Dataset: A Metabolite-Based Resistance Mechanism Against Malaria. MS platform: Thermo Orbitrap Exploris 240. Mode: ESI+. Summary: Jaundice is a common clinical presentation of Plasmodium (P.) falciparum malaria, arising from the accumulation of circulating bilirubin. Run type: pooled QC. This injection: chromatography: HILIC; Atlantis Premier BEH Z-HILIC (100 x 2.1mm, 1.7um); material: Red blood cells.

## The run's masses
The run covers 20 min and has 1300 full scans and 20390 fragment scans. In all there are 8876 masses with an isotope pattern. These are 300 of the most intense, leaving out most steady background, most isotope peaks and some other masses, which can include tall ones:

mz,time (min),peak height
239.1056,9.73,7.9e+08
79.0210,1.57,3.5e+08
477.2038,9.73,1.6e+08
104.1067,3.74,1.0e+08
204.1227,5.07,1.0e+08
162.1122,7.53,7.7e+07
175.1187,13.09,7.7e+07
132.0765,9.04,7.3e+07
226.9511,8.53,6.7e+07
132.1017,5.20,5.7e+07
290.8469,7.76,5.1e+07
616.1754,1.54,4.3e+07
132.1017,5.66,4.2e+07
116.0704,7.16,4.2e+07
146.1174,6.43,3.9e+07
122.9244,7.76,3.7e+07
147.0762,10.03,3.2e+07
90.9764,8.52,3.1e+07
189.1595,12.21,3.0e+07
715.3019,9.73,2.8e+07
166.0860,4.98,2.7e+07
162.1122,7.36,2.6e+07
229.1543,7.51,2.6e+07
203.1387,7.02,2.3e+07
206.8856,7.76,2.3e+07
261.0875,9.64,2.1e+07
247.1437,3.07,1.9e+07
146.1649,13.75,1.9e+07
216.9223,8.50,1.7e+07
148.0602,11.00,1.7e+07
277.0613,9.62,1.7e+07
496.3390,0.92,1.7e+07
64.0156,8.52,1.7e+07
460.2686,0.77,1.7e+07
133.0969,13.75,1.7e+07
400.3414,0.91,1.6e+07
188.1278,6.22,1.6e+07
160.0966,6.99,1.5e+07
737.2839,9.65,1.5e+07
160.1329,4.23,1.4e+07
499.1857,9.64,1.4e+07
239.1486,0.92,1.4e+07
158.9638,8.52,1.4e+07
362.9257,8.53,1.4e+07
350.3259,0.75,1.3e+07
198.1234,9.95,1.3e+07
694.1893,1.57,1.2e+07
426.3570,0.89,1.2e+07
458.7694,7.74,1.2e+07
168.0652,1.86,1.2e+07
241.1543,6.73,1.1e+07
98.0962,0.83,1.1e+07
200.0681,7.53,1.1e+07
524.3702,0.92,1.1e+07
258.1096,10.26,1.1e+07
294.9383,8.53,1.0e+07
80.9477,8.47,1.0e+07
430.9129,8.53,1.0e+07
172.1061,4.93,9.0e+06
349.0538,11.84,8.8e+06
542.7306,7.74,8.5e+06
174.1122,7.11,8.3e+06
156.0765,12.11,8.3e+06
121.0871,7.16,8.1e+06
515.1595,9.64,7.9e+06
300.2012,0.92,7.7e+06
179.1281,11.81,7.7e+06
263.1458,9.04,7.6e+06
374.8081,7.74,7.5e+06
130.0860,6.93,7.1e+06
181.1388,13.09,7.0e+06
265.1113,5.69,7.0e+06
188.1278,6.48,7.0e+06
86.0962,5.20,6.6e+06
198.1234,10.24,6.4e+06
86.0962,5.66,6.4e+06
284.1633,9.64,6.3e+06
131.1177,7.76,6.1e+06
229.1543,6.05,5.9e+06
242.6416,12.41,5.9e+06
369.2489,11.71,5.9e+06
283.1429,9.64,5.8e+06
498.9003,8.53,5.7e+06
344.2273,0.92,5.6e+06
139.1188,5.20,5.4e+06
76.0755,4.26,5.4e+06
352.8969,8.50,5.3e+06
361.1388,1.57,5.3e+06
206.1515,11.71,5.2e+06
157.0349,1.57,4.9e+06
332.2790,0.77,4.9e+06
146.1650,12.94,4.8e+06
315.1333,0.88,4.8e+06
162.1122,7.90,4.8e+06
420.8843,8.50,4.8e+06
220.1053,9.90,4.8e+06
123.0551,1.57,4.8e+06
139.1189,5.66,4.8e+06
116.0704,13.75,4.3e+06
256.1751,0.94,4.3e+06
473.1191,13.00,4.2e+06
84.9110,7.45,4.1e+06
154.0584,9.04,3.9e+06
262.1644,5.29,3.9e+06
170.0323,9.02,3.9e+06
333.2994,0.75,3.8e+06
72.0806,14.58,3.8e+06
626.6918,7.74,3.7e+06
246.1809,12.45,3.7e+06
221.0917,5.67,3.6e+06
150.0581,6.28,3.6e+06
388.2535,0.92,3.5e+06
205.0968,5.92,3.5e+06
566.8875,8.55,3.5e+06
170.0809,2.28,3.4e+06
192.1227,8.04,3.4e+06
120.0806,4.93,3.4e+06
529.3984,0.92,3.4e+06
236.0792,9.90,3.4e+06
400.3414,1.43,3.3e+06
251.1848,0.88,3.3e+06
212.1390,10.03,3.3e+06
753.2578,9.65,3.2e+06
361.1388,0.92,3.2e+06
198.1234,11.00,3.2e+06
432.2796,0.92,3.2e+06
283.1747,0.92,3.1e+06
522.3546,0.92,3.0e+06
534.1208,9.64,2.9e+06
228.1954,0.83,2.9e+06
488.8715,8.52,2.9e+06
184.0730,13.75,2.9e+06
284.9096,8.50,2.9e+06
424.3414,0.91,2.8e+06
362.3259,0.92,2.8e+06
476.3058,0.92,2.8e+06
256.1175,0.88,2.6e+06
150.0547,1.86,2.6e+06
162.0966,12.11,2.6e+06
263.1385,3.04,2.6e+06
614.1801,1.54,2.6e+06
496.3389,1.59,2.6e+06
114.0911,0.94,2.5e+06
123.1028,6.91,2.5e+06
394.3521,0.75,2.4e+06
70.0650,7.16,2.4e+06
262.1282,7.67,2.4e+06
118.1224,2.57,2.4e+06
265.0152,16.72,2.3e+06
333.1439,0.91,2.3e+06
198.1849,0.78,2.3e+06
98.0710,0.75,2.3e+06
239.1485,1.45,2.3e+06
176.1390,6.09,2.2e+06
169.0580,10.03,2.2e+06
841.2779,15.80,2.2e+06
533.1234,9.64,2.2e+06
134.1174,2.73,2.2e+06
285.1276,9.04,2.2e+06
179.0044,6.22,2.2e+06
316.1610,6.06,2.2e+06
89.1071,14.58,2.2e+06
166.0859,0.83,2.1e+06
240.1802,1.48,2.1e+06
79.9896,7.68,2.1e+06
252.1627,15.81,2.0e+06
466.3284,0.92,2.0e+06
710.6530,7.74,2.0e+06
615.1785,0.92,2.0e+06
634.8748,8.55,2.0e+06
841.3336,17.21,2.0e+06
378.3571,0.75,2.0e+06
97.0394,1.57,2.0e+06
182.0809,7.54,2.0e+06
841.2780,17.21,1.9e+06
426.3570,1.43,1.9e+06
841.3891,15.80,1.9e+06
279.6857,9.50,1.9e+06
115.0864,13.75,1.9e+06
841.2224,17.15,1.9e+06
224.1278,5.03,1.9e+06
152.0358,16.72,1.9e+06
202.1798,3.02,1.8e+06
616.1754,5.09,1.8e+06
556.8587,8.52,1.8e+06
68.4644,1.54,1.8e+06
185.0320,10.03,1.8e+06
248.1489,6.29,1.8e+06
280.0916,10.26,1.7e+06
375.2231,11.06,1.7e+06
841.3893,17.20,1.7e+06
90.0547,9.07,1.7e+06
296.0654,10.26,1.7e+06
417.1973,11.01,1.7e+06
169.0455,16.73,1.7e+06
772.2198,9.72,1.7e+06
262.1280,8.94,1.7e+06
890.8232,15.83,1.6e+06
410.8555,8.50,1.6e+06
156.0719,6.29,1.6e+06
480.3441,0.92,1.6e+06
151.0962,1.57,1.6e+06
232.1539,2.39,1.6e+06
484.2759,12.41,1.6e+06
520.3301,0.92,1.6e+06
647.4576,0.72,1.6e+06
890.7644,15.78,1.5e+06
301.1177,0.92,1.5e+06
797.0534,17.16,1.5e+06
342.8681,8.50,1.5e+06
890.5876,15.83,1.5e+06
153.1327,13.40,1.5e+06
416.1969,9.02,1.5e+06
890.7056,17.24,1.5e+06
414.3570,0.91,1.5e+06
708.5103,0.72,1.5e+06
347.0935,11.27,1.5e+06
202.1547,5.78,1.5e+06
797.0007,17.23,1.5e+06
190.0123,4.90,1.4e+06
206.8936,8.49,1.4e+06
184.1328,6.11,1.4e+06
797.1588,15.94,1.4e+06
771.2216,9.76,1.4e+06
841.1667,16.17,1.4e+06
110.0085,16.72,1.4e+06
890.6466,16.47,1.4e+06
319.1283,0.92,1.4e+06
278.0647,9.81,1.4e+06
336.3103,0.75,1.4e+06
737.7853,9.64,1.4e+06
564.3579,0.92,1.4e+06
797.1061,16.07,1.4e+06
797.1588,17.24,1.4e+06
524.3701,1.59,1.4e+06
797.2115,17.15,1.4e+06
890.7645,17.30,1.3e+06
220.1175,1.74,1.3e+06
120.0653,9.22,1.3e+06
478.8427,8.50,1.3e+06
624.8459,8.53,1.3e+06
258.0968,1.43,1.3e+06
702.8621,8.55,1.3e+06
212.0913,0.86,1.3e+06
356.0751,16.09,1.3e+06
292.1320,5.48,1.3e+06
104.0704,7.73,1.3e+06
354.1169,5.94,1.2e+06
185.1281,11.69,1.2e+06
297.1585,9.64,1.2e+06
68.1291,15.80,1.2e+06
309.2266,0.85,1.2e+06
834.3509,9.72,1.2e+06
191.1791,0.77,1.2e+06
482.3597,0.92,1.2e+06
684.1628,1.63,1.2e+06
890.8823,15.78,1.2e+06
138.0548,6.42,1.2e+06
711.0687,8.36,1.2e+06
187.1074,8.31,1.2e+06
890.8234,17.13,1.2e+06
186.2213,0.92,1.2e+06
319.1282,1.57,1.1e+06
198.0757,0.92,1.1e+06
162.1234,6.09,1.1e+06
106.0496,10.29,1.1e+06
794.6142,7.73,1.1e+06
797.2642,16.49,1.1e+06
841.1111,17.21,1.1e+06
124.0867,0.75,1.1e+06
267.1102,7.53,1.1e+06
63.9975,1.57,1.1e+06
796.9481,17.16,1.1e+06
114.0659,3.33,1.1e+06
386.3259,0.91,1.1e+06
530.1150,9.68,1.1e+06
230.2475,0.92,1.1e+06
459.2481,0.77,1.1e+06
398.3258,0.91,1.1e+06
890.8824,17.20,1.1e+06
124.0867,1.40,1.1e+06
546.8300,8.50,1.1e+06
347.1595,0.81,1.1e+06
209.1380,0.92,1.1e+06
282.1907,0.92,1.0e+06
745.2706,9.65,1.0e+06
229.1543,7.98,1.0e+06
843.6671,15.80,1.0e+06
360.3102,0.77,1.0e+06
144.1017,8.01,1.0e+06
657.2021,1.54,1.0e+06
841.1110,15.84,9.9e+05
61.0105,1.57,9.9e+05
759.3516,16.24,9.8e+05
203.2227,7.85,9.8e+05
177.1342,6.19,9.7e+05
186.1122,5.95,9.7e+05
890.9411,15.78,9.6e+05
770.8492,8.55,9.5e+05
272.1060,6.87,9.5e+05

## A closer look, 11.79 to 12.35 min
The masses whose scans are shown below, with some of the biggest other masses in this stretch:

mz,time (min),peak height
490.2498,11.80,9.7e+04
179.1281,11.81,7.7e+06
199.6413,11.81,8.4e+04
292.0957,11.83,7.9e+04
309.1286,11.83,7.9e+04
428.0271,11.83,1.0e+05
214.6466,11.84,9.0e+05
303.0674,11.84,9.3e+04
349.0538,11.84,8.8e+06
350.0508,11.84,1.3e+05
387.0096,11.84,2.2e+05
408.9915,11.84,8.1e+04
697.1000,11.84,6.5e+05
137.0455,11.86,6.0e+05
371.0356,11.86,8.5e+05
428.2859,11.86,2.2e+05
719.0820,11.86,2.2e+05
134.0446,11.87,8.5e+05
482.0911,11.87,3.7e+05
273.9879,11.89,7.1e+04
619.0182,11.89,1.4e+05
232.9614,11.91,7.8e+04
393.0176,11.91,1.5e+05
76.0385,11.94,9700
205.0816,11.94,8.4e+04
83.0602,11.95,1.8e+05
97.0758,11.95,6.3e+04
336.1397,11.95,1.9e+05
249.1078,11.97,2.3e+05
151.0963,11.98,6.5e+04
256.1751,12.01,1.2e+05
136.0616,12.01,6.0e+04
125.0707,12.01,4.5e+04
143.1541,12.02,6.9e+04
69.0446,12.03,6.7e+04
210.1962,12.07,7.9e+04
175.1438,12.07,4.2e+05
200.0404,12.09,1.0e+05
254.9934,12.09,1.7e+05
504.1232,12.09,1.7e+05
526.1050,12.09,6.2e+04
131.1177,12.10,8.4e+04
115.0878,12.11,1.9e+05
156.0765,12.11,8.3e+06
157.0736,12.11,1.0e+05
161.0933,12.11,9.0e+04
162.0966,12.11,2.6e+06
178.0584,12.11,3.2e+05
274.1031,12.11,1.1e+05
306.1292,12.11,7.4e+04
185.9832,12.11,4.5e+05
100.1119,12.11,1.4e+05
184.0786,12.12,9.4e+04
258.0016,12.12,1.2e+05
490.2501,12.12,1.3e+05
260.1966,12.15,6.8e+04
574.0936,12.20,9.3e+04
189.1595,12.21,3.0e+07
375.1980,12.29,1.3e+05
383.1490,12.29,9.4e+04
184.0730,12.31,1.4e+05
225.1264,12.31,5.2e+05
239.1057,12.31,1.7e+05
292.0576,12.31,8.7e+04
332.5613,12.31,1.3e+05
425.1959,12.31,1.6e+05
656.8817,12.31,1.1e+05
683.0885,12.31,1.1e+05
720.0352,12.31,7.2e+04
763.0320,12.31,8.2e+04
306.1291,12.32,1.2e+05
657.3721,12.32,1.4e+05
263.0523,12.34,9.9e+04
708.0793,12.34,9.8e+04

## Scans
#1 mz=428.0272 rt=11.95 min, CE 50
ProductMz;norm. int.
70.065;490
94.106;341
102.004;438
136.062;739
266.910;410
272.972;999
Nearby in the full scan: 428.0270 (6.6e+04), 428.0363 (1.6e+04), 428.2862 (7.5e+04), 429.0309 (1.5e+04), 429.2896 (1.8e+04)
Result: Reads as inorganic or metal-containing ion. This scan alone may not settle the call. The spectrum may be mixed.

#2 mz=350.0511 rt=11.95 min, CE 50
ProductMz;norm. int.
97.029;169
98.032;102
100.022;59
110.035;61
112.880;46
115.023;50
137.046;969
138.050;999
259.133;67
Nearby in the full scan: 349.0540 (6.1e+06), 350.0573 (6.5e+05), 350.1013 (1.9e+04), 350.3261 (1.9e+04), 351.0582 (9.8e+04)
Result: Small ions: 137.046 C5H5N4O+, 110.035 C4H4N3O+, 97.029 C5H5O2+. The spectrum may be mixed.

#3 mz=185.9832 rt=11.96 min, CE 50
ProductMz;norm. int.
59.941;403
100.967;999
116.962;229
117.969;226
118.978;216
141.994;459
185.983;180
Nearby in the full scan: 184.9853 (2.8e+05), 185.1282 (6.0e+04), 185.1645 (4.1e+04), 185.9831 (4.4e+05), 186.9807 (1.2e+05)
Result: Reads as inorganic or metal-containing ion.

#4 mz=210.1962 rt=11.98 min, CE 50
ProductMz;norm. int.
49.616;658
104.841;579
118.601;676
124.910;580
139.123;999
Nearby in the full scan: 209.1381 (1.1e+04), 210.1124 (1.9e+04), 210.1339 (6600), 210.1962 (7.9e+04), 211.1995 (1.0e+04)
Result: Best ion formula, uncertain: C12H24N3+. This scan alone may not settle the call. Some main peaks are unassigned, so the spectrum may be mixed.

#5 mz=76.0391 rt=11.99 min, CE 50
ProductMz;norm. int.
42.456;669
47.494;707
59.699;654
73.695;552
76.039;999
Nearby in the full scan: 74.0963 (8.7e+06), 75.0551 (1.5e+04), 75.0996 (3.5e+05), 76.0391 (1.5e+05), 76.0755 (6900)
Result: Best ion formula, uncertain: C2H6NO2+. This scan alone may not settle the call. Some main peaks are unassigned, so the spectrum may be mixed.

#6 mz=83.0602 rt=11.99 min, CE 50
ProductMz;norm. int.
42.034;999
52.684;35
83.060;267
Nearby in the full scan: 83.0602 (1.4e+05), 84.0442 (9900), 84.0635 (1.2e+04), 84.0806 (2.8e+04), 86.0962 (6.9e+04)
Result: The ion is C4H7N2+. This scan alone may not settle the call.
Annotated peaks: 42.034 C2H4N+ loss of C2H3N; 83.060 C4H7N2+ (precursor)

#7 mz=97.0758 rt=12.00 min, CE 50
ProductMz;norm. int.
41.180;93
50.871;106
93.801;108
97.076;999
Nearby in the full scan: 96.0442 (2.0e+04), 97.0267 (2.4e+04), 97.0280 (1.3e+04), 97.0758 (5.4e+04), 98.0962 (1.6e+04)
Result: The ion is C5H9N2+. This scan alone may not settle the call.

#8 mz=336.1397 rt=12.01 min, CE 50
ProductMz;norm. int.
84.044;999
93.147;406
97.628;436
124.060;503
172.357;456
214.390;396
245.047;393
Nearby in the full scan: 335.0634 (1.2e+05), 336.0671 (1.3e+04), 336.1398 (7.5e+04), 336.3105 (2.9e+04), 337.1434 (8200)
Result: Best ion formula, uncertain: C12H22N3O8+. Some main peaks are unassigned, so the spectrum may be mixed.

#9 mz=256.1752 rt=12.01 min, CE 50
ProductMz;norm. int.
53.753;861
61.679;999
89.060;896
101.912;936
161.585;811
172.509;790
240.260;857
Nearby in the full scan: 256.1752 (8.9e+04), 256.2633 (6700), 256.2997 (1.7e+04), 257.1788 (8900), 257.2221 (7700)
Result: The ion is C10H26NO6+. Another ion of the same compound would help confirm this. Some main peaks are unassigned, so the spectrum may be mixed.

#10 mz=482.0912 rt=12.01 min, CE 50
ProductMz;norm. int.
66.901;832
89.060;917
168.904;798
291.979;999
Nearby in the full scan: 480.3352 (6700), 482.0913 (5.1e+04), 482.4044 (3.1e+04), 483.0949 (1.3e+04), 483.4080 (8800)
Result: Reads as inorganic or metal-containing ion.

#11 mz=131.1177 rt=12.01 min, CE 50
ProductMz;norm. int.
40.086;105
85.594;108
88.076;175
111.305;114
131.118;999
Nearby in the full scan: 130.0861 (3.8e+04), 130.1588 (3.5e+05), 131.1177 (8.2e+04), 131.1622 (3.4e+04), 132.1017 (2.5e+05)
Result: The ion is C6H15N2O+. This scan alone may not settle the call.

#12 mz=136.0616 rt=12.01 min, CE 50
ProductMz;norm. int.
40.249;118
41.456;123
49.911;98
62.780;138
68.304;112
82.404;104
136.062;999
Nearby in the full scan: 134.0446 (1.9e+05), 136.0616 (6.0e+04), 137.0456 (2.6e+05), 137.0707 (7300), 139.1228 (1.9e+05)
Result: The ion is C5H6N5+. This scan alone may not settle the call.

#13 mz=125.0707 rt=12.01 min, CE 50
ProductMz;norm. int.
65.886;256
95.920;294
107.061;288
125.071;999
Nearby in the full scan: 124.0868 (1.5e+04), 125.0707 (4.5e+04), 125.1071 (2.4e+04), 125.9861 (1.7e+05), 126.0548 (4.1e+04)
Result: Best ion formula, uncertain: C6H9N2O+.

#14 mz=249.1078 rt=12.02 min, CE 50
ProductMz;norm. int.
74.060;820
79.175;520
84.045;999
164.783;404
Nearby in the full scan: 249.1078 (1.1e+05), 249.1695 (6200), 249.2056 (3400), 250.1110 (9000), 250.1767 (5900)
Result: The ion is C9H17N2O6+. Likely class: Carboxylic acids and derivatives.
Annotated peaks: 74.060 C3H8NO+; 84.045 C4H6NO+
Ranked candidates for C9H16N2O6 [M+H]+: 11% Thr-Glu, CC(O)C(N)C(=O)NC(CCC(=O)O)C(=O)O; 11% gamma-glutamylthreonine, CC(O)C(NC(=O)CCC(N)C(=O)O)C(=O)O; 78% something else

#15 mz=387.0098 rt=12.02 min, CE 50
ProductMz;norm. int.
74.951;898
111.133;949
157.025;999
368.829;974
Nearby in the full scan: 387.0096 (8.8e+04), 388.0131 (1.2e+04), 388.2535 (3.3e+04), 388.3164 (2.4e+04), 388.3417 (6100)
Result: The ion is C10H13KN4O8P+. Another ion of the same compound would help confirm this. Some main peaks are unassigned, so the spectrum may be mixed.

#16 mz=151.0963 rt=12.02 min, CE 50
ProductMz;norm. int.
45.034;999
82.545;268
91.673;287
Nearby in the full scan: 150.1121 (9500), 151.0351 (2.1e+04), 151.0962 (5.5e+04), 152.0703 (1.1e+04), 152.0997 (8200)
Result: Likely Triethylene glycol, OCCOCCOCCO (C6H14O4, [M+H]+). Likely class: Organooxygen compounds. This scan alone may not settle the call.
Annotated peaks: 45.034 C2H5O+
Ranked candidates for C6H14O4 [M+H]+: 72% Triethylene glycol, OCCOCCOCCO; 28% something else

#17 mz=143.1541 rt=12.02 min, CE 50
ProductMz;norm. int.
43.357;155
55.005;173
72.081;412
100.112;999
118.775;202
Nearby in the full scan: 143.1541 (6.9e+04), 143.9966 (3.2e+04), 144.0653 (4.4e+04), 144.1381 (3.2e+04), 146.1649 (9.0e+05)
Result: C8H19N2+; most likely C8H18N2 as [M+H]+. No structure assigned.
Annotated peaks: 72.081 C4H10N+ loss of C4H9N; 100.112 C6H14N+ loss of C2H5N

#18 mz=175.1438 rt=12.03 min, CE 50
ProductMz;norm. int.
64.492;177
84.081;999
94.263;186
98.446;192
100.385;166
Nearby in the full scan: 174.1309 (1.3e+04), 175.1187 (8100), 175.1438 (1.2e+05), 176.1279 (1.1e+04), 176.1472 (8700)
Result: C8H19N2O2+; most likely C8H18N2O2 as [M+H]+. No structure assigned. This scan alone may not settle the call.
Annotated peaks: 84.081 C5H10N+ loss of C3H9NO2

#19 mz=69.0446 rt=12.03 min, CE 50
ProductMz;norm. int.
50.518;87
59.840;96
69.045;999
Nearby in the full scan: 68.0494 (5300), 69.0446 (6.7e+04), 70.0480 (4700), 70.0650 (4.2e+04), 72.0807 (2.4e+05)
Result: The ion is C3H5N2+. Possibly formed in the source.

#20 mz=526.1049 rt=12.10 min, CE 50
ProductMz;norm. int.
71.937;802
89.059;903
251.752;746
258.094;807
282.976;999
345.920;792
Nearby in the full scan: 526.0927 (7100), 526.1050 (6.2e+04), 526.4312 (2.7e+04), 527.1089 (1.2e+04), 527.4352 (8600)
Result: Reads as inorganic or metal-containing ion.

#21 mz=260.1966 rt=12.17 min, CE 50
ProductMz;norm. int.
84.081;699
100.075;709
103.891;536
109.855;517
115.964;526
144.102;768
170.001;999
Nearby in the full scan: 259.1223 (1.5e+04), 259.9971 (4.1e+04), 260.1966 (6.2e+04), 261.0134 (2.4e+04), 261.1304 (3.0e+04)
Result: The ion is C12H26N3O3+. Possibly formed in the source. Some main peaks are unassigned, so the spectrum may be mixed.

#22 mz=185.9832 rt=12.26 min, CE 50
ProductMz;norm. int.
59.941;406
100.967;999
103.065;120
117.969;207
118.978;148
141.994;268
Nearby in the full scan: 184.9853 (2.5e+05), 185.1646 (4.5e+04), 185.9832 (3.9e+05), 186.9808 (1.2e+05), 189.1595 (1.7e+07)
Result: Reads as inorganic or metal-containing ion.

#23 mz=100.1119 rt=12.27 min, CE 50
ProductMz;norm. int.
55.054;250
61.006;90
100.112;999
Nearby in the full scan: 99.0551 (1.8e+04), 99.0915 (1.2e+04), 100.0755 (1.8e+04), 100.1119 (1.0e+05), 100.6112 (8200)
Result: The ion is C6H14N+. This scan alone may not settle the call.
Annotated peaks: 55.054 C4H7+ loss of C2H7N; 100.112 C6H14N+ (precursor)

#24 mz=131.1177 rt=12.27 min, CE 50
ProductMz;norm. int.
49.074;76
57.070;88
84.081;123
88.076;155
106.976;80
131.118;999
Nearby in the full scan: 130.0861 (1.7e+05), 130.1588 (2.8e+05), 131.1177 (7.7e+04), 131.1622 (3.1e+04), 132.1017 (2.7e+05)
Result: C6H15N2O+; most likely C6H14N2O as [M+H]+. No structure assigned.
Annotated peaks: 57.070 C4H9+ loss of C2H6N2O; 84.081 C5H10N+ loss of CH5NO; 88.076 C4H10NO+ loss of C2H5N; 131.118 C6H15N2O+ (precursor)
Ranked candidates for C6H14N2O [M+H]+: 9% 1-Piperazineethanol, OCCN1CCNCC1; 3% N-(methylaminomethyl)butanamide, CCCC(=O)NCNC; 3% 3-amino-N,2-dimethylbutanamide, CNC(=O)C(C)C(C)N; 85% something else

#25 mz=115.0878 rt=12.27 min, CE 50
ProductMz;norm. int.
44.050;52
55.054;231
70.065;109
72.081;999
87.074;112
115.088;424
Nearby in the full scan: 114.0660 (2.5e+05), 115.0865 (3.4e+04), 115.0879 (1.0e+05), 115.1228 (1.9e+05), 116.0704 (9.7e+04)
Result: Small ions: 72.081 C4H10N+, 70.065 C4H8N+, 55.054 C4H7+, 44.050 C2H6N+. The spectrum may be mixed.

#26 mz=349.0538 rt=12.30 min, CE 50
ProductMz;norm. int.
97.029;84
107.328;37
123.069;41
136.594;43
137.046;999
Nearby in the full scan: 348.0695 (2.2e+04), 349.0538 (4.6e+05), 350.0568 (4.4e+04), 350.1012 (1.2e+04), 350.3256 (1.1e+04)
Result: This mass peaks at the same time as that of scan 15, and the two masses fit one molecule, C10H13N4O8P, as [M+K]+ there and [M+H]+ here. [M+H]+ of C10H13N4O8P; best candidate, uncertain: Inosine-5'-monophosphate, O=c1nc[nH]c2c1ncn2C1OC(COP(=O)(O)O)C(O)C1O.
Annotated peaks: 97.029 C5H5O2+; 137.046 C5H5N4O+
Ranked candidates for C10H13N4O8P [M+H]+: 60% Inosine-5'-monophosphate, O=c1nc[nH]c2c1ncn2C1OC(COP(=O)(O)O)C(O)C1O; 7% Inosine 2'-phosphate, O=c1nc[nH]c2c1ncn2C1OC(CO)C(O)C1OP(=O)(O)O; 5% O=P(O)(O)OCC1OC(n2cnc3nc(O)ncc32)C(O)C1O; 5% inosine 3'-monophosphate, O=P(O)(O)OC1C(CO)OC(n2cnc3c(O)ncnc32)C1O; 23% something else

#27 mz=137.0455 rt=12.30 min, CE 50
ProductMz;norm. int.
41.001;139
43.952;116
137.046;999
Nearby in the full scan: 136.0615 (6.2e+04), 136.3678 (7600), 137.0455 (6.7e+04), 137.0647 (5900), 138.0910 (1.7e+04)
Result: Comes out with scan 26, whose fragments include this mass, so it may be a piece broken off in the ion source. From this scan alone: Best ion formula, uncertain: C5H5N4O+. This scan alone may not settle the call.
Annotated peaks: 41.001 C2HO+ loss of C3H4N4; 137.046 C5H5N4O+ (precursor)
Ranked candidates for C5H4N4O [M+H]+: 12% 2-Hydroxypurine, O=c1ncc2[nH]cnc2[nH]1; 3% Allopurinol, Oc1ncnc2n[nH]cc12; 3% 9-hydroxypurine, On1cnc2cncnc21; 82% something else

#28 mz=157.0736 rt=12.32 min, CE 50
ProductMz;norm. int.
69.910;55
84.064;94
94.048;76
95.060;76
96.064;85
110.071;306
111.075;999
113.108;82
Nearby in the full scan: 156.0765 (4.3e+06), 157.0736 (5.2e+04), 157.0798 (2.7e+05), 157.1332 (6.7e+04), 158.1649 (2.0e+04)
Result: Small ions: 110.071 C5H8N3+, 95.060 C5H7N2+. The spectrum may be mixed.

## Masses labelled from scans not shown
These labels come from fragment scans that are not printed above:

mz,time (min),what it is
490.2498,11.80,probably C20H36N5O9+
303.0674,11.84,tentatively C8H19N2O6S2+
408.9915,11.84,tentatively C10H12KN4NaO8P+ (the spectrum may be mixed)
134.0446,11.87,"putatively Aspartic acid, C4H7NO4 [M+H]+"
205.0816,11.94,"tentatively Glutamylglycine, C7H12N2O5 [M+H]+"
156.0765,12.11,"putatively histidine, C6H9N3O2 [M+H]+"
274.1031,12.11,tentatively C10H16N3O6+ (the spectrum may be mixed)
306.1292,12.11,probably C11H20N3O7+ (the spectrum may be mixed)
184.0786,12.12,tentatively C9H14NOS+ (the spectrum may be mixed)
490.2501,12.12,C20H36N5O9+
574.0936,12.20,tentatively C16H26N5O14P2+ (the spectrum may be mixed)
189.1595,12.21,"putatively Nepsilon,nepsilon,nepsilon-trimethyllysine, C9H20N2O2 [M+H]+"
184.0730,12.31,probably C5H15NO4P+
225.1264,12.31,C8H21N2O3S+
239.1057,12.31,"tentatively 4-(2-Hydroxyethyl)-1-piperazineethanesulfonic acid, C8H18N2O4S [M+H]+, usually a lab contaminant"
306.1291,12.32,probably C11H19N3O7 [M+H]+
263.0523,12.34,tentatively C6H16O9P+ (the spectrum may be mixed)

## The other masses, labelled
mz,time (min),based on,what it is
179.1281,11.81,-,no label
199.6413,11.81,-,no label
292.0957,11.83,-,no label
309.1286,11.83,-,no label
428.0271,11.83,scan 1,probably an inorganic or metal-containing ion
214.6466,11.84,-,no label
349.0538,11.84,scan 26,"tentatively Inosine-5'-monophosphate, C10H13N4O8P [M+H]+"
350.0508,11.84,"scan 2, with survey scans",probably an isotope peak of 349.0538
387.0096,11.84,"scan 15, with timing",probably [M+K]+ of the molecule that gives 349.0538 (tentatively Inosine-5'-monophosphate)
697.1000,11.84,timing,probably [2M+H]+ of the molecule that gives 349.0538 (tentatively Inosine-5'-monophosphate)
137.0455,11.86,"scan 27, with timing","C5H5N4O+, probably an in-source fragment of the molecule that gives 349.0538 (tentatively Inosine-5'-monophosphate)"
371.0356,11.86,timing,probably [M+Na]+ of the molecule that gives 349.0538 (tentatively Inosine-5'-monophosphate)
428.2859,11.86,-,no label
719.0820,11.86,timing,probably [2M+Na]+ of the molecule that gives 349.0538 (tentatively Inosine-5'-monophosphate)
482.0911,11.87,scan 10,probably an inorganic or metal-containing ion
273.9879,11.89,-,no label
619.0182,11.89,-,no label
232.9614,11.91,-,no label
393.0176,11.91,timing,probably [M+2Na-H]+ of the molecule that gives 349.0538 (tentatively Inosine-5'-monophosphate)
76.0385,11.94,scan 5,tentatively C2H6NO2+ (the spectrum may be mixed)
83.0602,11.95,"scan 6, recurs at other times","probably C4H7N2+ (perhaps background, or a peak's tail)"
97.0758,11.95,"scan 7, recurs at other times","probably C5H9N2+ (perhaps background, or a peak's tail)"
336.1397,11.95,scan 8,tentatively C12H22N3O8+ (the spectrum may be mixed)
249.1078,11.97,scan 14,C9H17N2O6+
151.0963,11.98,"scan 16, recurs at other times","likely Triethylene glycol, C6H14O4 [M+H]+, usually a lab contaminant (perhaps background, or a peak's tail)"
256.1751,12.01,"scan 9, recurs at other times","probably C10H26NO6+ (the spectrum may be mixed) (perhaps background, or a peak's tail)"
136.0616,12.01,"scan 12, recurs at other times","probably C5H6N5+ (perhaps background, or a peak's tail)"
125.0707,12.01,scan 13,tentatively C6H9N2O+
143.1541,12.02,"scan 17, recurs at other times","probably C8H18N2 [M+H]+ (perhaps background, or a peak's tail)"
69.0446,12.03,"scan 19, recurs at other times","probably C3H5N2+ (perhaps background, or a peak's tail)"
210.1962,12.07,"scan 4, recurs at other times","tentatively C12H24N3+ (the spectrum may be mixed) (perhaps background, or a peak's tail)"
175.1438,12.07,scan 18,probably C8H18N2O2 [M+H]+
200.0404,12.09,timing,probably [M+2Na-H]+ of the molecule that gives 156.0765 (putatively histidine)
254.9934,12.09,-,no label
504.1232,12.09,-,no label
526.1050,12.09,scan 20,probably an inorganic or metal-containing ion
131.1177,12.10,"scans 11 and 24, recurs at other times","probably C6H14N2O [M+H]+ (perhaps background, or a peak's tail)"
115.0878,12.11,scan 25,no label
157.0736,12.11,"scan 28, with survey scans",probably an isotope peak of 156.0765
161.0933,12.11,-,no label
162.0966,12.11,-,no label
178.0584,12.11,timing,probably [M+Na]+ of the molecule that gives 156.0765 (putatively histidine)
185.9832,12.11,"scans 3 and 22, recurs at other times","probably an inorganic or metal-containing ion (perhaps background, or a peak's tail)"
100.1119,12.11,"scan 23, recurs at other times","probably C6H14N+ (perhaps background, or a peak's tail)"
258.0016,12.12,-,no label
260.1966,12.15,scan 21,probably C12H26N3O3+ (the spectrum may be mixed)
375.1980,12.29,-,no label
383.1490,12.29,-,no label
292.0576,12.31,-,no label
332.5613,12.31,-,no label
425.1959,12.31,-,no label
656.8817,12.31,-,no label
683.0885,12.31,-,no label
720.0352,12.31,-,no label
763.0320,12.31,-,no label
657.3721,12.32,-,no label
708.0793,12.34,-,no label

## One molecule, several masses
- At 11.84 min, 7 masses probably come from one molecule, tentatively Inosine-5'-monophosphate (C10H13N4O8P): 349.0538 [M+H]+, 371.0356 [M+Na]+, 387.0096 [M+K]+, 393.0176 [M+2Na-H]+, 697.1000 [2M+H]+, 719.0820 [2M+Na]+ and 137.0455 fragment.
- At 12.11 min, 3 masses probably come from one molecule, putatively histidine (C6H9N3O2): 156.0765 [M+H]+, 178.0584 [M+Na]+ and 200.0404 [M+2Na-H]+.